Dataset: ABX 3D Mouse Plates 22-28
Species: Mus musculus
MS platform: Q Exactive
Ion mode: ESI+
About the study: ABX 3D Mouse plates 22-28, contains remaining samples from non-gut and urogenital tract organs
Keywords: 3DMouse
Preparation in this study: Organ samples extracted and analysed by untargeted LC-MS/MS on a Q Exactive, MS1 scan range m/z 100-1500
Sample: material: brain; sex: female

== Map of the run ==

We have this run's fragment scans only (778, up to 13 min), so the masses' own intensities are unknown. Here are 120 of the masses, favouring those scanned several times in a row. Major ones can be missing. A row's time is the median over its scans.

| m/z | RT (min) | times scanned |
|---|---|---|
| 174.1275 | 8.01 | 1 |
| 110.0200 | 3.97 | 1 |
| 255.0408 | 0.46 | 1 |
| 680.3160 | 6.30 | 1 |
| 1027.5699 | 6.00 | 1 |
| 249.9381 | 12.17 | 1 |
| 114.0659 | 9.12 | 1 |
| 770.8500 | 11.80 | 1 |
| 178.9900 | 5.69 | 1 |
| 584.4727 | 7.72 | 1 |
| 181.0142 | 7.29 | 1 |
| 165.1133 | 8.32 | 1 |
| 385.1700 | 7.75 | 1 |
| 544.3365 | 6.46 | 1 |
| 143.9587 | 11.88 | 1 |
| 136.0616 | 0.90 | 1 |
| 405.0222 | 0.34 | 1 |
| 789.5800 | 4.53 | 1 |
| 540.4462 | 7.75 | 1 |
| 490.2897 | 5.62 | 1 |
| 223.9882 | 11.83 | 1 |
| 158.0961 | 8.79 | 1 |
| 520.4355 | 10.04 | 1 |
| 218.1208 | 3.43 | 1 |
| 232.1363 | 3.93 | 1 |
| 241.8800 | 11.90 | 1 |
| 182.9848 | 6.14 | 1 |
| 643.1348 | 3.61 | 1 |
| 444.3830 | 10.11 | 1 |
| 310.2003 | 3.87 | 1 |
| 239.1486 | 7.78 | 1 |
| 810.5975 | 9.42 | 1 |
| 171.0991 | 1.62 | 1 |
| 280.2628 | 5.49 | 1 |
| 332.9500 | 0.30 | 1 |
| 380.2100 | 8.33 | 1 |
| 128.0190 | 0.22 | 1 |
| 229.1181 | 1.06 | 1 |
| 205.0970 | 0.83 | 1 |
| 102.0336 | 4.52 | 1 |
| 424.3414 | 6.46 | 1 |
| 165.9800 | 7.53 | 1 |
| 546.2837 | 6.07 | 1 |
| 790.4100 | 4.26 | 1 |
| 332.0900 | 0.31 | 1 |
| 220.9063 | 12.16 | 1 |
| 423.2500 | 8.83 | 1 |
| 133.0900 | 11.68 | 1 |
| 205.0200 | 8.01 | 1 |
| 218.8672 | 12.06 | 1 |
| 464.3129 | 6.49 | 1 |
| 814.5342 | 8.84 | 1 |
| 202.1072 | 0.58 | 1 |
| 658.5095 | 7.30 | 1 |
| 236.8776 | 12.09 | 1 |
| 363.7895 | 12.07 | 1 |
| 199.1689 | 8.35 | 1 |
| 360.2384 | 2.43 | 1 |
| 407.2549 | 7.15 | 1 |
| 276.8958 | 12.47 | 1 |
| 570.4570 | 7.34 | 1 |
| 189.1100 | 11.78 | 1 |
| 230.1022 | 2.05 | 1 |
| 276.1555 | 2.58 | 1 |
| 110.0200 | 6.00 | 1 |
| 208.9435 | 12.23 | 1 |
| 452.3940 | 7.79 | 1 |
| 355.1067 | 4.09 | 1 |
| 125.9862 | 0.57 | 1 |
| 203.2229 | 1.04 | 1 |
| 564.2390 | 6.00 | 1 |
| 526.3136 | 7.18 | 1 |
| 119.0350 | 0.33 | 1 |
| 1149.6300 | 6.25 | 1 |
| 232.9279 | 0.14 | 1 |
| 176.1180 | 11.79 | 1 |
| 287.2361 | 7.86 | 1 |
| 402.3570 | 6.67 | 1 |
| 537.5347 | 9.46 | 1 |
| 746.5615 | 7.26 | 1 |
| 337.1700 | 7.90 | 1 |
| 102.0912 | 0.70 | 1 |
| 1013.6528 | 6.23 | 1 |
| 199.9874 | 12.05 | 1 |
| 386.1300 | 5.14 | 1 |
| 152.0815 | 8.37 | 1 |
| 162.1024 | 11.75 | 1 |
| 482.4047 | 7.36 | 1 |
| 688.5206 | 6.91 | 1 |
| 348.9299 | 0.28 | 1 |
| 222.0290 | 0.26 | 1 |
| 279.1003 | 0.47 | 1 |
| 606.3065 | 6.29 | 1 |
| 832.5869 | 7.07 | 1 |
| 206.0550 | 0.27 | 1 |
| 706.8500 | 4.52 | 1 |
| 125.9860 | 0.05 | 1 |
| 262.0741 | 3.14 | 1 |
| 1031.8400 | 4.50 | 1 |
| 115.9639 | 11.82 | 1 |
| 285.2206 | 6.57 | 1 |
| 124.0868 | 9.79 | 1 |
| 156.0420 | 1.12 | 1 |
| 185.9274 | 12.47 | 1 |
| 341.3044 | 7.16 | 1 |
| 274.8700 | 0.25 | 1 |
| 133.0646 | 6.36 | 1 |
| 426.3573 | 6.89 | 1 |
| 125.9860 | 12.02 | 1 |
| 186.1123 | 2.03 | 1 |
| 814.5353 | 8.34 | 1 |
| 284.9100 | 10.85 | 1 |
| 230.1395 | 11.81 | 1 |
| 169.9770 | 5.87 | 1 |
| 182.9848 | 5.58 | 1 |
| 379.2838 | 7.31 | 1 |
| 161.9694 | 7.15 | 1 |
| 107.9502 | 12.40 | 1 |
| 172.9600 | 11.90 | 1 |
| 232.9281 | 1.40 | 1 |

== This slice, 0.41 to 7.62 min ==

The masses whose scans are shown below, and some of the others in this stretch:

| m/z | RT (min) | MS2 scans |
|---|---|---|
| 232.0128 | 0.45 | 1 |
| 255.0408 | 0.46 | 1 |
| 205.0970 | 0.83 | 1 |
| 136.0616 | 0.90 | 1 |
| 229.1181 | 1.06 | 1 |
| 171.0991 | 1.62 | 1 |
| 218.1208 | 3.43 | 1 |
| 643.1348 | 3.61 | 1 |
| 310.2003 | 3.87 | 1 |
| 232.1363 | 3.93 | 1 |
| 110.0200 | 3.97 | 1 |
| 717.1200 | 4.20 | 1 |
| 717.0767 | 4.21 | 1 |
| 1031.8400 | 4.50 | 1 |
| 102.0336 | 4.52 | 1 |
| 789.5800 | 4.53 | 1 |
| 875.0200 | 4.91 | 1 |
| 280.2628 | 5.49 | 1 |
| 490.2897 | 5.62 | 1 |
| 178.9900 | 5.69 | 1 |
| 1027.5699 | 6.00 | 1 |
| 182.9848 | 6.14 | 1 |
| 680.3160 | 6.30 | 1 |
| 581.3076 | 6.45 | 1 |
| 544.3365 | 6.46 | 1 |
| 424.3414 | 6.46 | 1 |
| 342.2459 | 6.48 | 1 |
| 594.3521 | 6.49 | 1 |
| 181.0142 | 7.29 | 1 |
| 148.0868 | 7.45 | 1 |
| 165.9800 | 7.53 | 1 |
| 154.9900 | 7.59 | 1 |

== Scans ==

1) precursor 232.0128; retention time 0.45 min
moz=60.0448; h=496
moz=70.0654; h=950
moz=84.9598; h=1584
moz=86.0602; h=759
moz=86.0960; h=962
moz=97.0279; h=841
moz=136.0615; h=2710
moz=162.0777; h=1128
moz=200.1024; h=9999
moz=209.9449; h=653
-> By mass alone: 136.0615 C5H6N5+, 97.0279 C5H5O2+. Often a marker: 136.0615 (protonated adenine); isomers are possible. No confident formula. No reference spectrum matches.

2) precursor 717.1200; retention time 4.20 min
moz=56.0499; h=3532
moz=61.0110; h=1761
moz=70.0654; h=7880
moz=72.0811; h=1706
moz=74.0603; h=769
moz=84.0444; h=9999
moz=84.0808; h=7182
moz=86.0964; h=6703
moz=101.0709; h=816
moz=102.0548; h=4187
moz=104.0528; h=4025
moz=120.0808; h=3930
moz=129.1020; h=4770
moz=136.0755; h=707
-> By mass alone: 129.1020 C6H13N2O+, 86.0964 C5H12N+, 84.0808 C5H10N+, 84.0444 C4H6NO+, 70.0654 C4H8N+. Often a marker: 86.0964 (leucine or isoleucine immonium), 84.0808 (lysine or pipecolate immonium), 84.0444 (glutamate or glutamine fragment); isomers are possible. No confident formula. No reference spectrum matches.

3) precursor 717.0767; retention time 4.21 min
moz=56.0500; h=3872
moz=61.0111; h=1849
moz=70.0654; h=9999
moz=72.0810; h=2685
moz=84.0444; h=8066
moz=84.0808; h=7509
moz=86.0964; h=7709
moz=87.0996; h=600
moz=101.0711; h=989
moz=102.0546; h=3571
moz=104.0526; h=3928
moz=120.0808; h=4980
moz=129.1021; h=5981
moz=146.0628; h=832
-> By mass alone: 129.1021 C6H13N2O+, 86.0964 C5H12N+, 84.0808 C5H10N+, 84.0444 C4H6NO+, 70.0654 C4H8N+. Often a marker: 86.0964 (leucine or isoleucine immonium), 84.0808 (lysine or pipecolate immonium), 84.0444 (glutamate or glutamine fragment); isomers are possible. No confident formula. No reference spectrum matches.

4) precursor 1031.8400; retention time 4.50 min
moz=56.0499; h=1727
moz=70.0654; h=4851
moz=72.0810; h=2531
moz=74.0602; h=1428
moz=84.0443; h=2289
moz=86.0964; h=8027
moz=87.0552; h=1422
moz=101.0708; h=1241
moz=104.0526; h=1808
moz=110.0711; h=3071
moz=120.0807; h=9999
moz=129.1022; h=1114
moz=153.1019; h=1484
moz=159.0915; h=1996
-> By mass alone: 120.0807 C8H10N+, 110.0711 C5H8N3+, 86.0964 C5H12N+, 72.0810 C4H10N+, 70.0654 C4H8N+. Often a marker: 120.0807 (phenylalanine immonium), 110.0711 (histidine immonium), 86.0964 (leucine or isoleucine immonium); isomers are possible. No confident formula. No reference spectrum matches.

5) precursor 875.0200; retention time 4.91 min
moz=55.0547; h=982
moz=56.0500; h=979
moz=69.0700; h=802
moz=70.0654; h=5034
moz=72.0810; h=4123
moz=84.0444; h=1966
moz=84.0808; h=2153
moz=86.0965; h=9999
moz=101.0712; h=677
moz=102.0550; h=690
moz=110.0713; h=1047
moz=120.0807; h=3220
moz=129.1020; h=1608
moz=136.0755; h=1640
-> By mass alone: 120.0807 C8H10N+, 86.0965 C5H12N+, 84.0808 C5H10N+, 72.0810 C4H10N+, 70.0654 C4H8N+. Often a marker: 120.0807 (phenylalanine immonium), 86.0965 (leucine or isoleucine immonium), 84.0808 (lysine or pipecolate immonium); isomers are possible. No confident formula. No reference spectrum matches.

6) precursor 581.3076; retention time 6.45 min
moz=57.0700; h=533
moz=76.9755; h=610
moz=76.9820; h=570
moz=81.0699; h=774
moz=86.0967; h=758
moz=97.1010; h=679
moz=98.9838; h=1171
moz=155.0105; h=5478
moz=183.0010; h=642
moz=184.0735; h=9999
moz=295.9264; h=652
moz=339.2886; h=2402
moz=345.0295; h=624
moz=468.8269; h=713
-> By mass alone: 97.1010 C7H13+, 86.0967 C5H12N+, 81.0699 C6H9+, 57.0700 C4H9+. No confident formula. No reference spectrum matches.

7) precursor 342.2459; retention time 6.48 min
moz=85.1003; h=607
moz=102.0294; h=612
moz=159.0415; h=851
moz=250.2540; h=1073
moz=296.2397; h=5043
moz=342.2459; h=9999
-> Neutral losses: CH2O2 to 296.2397. Tentative composition C19H36NO2S+. Confidence 0.84.

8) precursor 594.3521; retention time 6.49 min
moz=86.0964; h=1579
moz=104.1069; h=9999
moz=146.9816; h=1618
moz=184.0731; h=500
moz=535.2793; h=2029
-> Neutral losses: C3H9N to 535.2793. A weak lead: LPC 22:4, C30H54NO7P, [M+Na]+. Confidence 0.62.

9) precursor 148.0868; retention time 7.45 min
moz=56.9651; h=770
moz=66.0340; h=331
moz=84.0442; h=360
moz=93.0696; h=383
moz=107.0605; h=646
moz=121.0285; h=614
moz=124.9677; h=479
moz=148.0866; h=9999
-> Ion formula C8H10N3+; adduct and structure open. This scan alone may not settle the call.

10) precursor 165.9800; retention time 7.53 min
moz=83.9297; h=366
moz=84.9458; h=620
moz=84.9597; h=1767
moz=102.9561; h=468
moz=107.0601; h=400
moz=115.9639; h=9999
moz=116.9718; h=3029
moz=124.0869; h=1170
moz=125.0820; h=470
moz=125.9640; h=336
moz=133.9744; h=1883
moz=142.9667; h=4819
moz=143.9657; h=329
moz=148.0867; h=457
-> Likely inorganic or metal-containing ion. Confidence 0.80.

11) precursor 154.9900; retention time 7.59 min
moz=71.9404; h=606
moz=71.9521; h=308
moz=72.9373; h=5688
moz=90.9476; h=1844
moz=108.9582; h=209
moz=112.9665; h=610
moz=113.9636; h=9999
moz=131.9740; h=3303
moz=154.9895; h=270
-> Likely inorganic or metal-containing ion. Confidence 0.80.

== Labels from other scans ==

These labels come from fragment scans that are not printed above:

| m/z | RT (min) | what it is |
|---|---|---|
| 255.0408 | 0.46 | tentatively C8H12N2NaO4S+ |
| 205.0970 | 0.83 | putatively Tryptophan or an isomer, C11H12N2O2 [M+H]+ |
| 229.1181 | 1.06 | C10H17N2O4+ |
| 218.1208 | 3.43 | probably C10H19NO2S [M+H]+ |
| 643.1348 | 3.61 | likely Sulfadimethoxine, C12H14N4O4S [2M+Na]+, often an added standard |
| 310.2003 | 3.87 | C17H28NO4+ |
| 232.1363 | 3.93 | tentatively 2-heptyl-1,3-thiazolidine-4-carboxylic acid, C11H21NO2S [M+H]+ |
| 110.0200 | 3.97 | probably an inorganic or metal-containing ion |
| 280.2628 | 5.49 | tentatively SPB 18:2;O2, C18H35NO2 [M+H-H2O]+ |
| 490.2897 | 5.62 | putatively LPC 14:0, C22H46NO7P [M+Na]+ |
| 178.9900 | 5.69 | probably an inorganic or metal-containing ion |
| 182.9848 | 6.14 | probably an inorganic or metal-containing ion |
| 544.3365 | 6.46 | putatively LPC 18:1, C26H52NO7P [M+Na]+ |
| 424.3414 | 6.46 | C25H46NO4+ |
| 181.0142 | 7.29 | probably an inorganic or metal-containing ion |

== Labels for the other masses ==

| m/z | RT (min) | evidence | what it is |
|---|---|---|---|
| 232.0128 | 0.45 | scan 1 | not assigned |
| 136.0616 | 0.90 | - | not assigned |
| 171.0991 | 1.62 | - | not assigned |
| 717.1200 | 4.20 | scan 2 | not assigned |
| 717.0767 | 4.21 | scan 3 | not assigned |
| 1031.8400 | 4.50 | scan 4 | not assigned |
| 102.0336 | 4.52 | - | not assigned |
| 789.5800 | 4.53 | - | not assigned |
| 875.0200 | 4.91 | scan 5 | not assigned |
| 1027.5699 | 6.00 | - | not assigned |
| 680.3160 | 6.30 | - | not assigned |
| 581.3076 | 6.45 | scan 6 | not assigned |
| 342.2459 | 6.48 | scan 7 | tentatively C19H36NO2S+ |
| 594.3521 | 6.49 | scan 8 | tentatively LPC 22:4, C30H54NO7P [M+Na]+ |
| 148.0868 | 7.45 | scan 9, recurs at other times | probably C8H10N3+ (perhaps background, or a peak's tail) |
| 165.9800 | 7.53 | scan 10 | probably an inorganic or metal-containing ion |
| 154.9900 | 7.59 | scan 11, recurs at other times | probably an inorganic or metal-containing ion (perhaps background, or a peak's tail) |